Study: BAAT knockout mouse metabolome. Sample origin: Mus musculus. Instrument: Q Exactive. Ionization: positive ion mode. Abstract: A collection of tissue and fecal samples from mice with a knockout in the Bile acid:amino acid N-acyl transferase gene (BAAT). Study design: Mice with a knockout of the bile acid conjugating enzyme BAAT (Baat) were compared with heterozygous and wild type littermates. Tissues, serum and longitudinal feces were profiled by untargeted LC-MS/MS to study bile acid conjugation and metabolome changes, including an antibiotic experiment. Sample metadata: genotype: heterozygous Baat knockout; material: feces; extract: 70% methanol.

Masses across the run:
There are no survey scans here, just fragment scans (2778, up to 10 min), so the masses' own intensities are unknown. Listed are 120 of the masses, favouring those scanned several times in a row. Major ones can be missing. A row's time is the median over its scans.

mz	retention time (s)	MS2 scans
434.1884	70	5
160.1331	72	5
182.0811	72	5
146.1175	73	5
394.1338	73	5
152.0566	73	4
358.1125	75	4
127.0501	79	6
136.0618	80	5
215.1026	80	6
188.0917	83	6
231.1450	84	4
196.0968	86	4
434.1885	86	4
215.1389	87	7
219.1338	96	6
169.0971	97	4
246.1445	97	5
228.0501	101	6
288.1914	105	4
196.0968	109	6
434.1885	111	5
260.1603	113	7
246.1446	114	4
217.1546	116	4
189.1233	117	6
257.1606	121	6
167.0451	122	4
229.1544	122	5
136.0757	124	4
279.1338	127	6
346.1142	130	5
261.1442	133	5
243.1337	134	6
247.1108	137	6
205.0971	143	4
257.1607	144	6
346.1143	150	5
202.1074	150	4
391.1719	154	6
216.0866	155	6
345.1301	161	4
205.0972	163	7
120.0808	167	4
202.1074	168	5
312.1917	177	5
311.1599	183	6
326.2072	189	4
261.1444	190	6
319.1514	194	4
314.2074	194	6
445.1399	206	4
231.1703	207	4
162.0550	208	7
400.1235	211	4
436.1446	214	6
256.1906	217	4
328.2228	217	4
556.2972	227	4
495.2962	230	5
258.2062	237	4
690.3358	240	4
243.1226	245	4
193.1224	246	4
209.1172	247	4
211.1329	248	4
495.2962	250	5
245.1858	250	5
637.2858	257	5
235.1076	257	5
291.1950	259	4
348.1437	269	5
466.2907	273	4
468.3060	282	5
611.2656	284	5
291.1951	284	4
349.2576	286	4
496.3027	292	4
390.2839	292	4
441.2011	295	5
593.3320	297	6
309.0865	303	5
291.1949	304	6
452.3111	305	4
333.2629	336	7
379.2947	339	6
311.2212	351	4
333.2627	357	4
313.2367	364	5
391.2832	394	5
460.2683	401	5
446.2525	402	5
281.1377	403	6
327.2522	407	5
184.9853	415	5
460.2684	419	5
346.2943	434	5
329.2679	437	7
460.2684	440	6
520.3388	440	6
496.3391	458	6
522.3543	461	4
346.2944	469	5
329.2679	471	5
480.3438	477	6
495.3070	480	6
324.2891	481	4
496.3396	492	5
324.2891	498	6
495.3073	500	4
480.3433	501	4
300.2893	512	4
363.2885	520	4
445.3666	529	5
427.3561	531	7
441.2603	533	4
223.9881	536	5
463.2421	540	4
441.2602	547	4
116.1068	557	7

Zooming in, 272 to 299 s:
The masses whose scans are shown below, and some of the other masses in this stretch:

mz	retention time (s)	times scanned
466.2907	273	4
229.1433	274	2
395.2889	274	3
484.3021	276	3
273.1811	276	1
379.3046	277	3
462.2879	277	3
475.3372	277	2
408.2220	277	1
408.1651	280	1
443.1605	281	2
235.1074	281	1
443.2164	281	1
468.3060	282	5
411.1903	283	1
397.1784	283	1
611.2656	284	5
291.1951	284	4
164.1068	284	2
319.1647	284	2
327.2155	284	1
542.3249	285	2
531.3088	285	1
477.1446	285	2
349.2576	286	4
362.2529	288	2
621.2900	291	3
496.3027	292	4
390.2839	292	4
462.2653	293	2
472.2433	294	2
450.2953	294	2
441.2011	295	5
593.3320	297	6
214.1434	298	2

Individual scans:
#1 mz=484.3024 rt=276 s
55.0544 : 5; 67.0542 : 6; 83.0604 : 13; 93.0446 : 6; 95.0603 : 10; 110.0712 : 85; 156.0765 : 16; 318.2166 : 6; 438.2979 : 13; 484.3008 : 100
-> Ion formula probably C24H42N3O7+. Estimated probability 0.73. Class: Carboxylic acids and derivatives. A better scan would help confirm this.
Assigned peaks: 55.0544 = C4H7+ | 67.0542 = C5H7+ | 83.0604 = C4H7N2+ | 93.0446 = C5H5N2+ | 95.0603 = C5H7N2+ | 110.0712 = C5H8N3+ | 156.0765 = C6H10N3O2+ | 318.2166 = C18H28N3O2+ (C6H14O5 lost) | 484.3008 = precursor

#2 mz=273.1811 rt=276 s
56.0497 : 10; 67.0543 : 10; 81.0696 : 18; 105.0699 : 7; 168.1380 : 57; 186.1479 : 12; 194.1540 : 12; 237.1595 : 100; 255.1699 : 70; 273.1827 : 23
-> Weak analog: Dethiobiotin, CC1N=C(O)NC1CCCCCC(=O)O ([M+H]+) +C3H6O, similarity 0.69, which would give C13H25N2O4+. Formula candidates: C13H25N2O4+ 0.86. If right, neutral C13H24N2O4, [M+H]+. Under C13H25N2O4+: fragment formulas: 255.1699 C13H23N2O3+, 237.1595 C13H21N2O2+, 194.1540 C12H20NO+, 186.1479 C10H20NO2+, 168.1380 C10H18NO+, 105.0699 C8H9+, 81.0696 C6H9+, 67.0543 C5H7+, 56.0497 C3H6N+. Losses from the precursor: H2O to 255.1699, 2 H2O to 237.1595.

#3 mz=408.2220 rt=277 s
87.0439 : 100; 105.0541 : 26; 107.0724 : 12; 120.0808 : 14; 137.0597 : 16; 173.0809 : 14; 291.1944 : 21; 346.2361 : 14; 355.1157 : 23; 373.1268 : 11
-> Formula candidates: C18H34NO9+ 0.42; C19H38NO4S2+ 0.09. Fragments with one fitting formula: 137.0597 C8H9O2+, 120.0808 C8H10N+, 105.0541 C4H9O3+, 87.0439 C4H7O2+.

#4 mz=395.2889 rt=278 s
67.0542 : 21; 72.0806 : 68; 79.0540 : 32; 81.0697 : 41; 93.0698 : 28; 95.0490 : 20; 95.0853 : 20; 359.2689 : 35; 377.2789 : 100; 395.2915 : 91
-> Likely formula C22H38N2O4 ([M+H]+, ion C22H39N2O4+). A better scan would help confirm this. Estimated probability 0.84.
Assigned peaks: 67.0542 = C5H7+ | 72.0806 = C4H10N+ | 79.0540 = C6H7+ | 81.0697 = C6H9+ | 93.0698 = C7H9+ | 95.0490 = C6H7O+ | 95.0853 = C7H11+ | 359.2689 = C22H35N2O2+ (2 H2O lost) | 377.2789 = C22H37N2O3+ (H2O lost) | 395.2915 = precursor

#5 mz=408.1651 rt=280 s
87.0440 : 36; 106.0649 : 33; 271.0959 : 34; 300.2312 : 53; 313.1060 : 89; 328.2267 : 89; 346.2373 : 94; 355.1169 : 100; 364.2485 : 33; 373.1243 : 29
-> Ion formula probably C20H26NO8+. Estimated probability 0.88.
Assigned peaks: 87.0440 = C4H7O2+ | 271.0959 = C16H15O4+ (C4H11NO4 lost) | 313.1060 = C18H17O5+ | 355.1169 = C20H19O6+ (2 H2O + NH3 lost)

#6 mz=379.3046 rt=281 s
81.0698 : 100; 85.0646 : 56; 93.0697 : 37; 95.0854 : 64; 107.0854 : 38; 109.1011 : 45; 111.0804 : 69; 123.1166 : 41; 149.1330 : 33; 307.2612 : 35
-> Fragments with one fitting formula: 123.1166 C9H15+, 111.0804 C7H11O+, 109.1011 C8H13+, 107.0854 C8H11+, 95.0854 C7H11+, 93.0697 C7H9+, 85.0646 C5H9O+, 81.0698 C6H9+.

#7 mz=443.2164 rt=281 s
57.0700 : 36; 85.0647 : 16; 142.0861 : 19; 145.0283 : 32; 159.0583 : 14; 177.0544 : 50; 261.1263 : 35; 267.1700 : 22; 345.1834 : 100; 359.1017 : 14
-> The ion is C24H31N2O6+. Estimated probability 1.00. Class: Cinnamic acids and derivatives.
Assigned peaks: 57.0700 = C4H9+ | 85.0647 = C5H9O+ | 142.0861 = C7H12NO2+ | 145.0283 = C9H5O2+ | 177.0544 = C10H9O3+ | 261.1263 = C19H17O+ (C5H14N2O5 lost) | 267.1700 = C14H23N2O3+ (C10H8O3 lost)

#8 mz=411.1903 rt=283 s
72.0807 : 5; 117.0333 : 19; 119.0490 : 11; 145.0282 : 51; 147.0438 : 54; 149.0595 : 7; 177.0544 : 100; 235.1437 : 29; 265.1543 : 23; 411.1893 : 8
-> [M+H]+ of C23H26N2O5, probably COc1cc(C=CC(=O)NCCCCNC(=O)C=Cc2ccc(O)cc2)ccc1O. Estimated probability 0.73. Class: Cinnamic acids and derivatives.
Assigned peaks: 72.0807 = C4H10N+ | 117.0333 = C8H5O+ | 119.0490 = C8H7O+ from *C=Cc1ccc(O)cc1 | 145.0282 = C9H5O2+ | 147.0438 = C9H7O2+ coumaroyl acylium | 149.0595 = C9H9O2+ | 177.0544 = C10H9O3+ feruloyl acylium | 235.1437 = C13H19N2O2+ from *NCCCCNC(=O)C=Cc1ccc(O)cc1 | 265.1543 = C14H21N2O3+ (C9H6O2 lost) | 411.1893 = precursor
Ranked candidates for C23H26N2O5 [M+H]+: COc1cc(C=CC(=O)NCCCCNC(=O)C=Cc2ccc(O)cc2)ccc1O (0.73) | Coumaroyl feruloylputrescine, COc1cc(C=CC(=O)N(CCCCN)C(=O)C=Cc2ccc(O)cc2)ccc1O (0.04) | none of these (0.23)

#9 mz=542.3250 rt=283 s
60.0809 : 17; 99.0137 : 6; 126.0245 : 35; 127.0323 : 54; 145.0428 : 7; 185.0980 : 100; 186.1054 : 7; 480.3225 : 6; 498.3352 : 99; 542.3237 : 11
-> Losses from the precursor: CO2 to 498.3352. Fragments with one fitting formula: 60.0809 C3H10N+.

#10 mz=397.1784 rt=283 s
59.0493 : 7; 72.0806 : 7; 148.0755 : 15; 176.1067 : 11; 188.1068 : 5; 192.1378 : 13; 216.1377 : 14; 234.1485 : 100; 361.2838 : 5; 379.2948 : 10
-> Ion formula probably C19H29N2O5S+. Estimated probability 0.56.
Assigned peaks: 59.0493 = C3H7O+ | 72.0806 = C4H10N+ | 148.0755 = C9H10NO+ | 176.1067 = C11H14NO+ | 188.1068 = C12H14NO+ | 192.1378 = C12H18NO+ | 216.1377 = C14H18NO+ (C5H11NO4S lost) | 234.1485 = C14H20NO2+ (C5H9NO3S lost)

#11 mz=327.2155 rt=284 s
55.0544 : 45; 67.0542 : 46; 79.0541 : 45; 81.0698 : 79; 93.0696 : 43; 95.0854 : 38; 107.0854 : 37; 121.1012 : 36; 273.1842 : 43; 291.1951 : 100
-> Losses from the precursor: 2 H2O to 291.1951, 3 H2O to 273.1842. Fragments with one fitting formula: 121.1012 C9H13+, 107.0854 C8H11+, 95.0854 C7H11+, 93.0696 C7H9+, 81.0698 C6H9+, 79.0541 C6H7+, 67.0542 C5H7+, 55.0544 C4H7+.

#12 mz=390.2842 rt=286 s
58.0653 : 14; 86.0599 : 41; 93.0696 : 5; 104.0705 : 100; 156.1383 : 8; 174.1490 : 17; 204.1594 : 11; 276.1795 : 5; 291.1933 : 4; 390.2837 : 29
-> Ion formula probably C20H40NO6+. A better scan would help confirm this. Estimated probability 0.85.
Assigned peaks: 58.0653 = C3H8N+ | 86.0599 = C4H8NO+ | 93.0696 = C7H9+ | 104.0705 = C4H10NO2+ | 156.1383 = C9H18NO+ | 174.1490 = C9H20NO2+ | 204.1594 = C10H22NO3+ (C10H18O3 lost) | 276.1795 = C13H26NO5+ (C7H14O lost) | 390.2837 = precursor

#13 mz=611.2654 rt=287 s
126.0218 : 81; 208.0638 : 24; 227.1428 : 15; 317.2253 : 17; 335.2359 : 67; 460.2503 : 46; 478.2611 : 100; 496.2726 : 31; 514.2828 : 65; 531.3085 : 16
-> Likely formula C26H43NO10S2 ([M+NH4]+, ion C26H47N2O10S2+). Estimated probability 0.85.
Assigned peaks: 126.0218 = C2H8NO3S+ | 208.0638 = C7H14NO4S+ | 227.1428 = C16H19O+ | 514.2828 = C26H44NO7S+ (H3NO3S lost) | 531.3085 = C26H47N2O7S+ (SO3 lost)
Ranked candidates for C26H43NO10S2 [M+NH4]+: CC(CCC(=O)NCCS(=O)(=O)O)C1CCC2C3C(=O)CC4CC(OS(=O)(=O)O)CCC4(C)C3CC(O)C12C (in silico) (0.06) | CC(CCC(=O)NCCS(=O)(=O)O)C1CCC2C3C(OS(=O)(=O)O)CC4CC(=O)CCC4(C)C3CC(O)C12C (in silico) (0.04) | none of these (0.90)

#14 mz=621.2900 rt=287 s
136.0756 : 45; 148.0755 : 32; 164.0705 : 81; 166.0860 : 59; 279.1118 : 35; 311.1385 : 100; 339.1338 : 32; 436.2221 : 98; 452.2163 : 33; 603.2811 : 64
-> Likely formula C33H40N4O8 ([M+H]+, ion C33H41N4O8+). Estimated probability 0.71.
Assigned peaks: 136.0756 = C8H10NO+ | 148.0755 = C9H10NO+ | 164.0705 = C9H10NO2+ | 166.0860 = C9H12NO2+ | 279.1118 = C17H15N2O2+ | 311.1385 = C18H19N2O3+ | 339.1338 = C19H19N2O4+ | 436.2221 = C25H30N3O4+ (C8H11NO4 lost) | 452.2163 = C25H30N3O5+ (C8H11NO3 lost) | 603.2811 = C33H39N4O7+ (H2O lost)

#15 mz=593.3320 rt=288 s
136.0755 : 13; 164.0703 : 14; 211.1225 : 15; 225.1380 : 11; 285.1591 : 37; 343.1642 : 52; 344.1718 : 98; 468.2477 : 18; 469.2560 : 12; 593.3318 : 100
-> Likely formula C33H44N4O6 ([M+H]+, ion C33H45N4O6+). Estimated probability 0.74. Class: Tetrapyrroles and derivatives.
Assigned peaks: 136.0755 = C8H10NO+ | 164.0703 = C9H10NO2+ | 211.1225 = C14H15N2+ | 225.1380 = C15H17N2+ | 285.1591 = C17H21N2O2+ | 343.1642 = C19H23N2O4+ | 344.1718 = C19H24N2O4+• | 468.2477 = C26H34N3O5+ (C7H11NO lost) | 593.3318 = precursor
Ranked candidates for C33H44N4O6 [M+H]+: CCC1=C(C)C(CC2=NC(=Cc3[nH]c(CC4NC(=O)C(C)C4CC)c(C)c3CCC(=O)O)C(CCC(=O)O)=C2C)NC1=O (in silico) (0.17) | none of these (0.83)

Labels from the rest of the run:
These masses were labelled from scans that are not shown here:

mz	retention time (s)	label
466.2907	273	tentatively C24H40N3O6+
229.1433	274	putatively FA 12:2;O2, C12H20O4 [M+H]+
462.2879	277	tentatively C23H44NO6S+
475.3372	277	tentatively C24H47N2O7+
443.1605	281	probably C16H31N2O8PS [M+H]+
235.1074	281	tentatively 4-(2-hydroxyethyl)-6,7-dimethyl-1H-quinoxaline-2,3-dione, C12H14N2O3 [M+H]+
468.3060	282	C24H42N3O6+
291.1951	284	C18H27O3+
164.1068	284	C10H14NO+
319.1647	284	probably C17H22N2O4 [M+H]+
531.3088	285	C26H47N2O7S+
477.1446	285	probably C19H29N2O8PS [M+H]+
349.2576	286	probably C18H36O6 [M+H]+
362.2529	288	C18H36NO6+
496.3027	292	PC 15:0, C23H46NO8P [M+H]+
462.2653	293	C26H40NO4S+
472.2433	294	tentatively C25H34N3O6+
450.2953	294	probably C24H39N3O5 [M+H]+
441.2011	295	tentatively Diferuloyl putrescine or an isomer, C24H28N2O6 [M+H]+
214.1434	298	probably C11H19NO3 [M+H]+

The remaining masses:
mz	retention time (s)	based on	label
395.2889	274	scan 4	probably C22H38N2O4 [M+H]+
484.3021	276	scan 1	tentatively C24H42N3O7+
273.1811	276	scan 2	no label
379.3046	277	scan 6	no label
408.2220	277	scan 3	no label
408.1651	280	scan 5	tentatively C20H26NO8+
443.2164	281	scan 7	C24H31N2O6+
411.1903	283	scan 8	likely COc1cc(C=CC(=O)NCCCCNC(=O)C=Cc2ccc(O)cc2)ccc1O, C23H26N2O5 [M+H]+
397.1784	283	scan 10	tentatively C19H29N2O5S+
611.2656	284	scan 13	probably C26H43NO10S2 [M+NH4]+
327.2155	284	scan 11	no label
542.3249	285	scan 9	no label
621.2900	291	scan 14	probably C33H40N4O8 [M+H]+
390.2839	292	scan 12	tentatively C20H40NO6+
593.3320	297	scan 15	probably C33H44N4O6 [M+H]+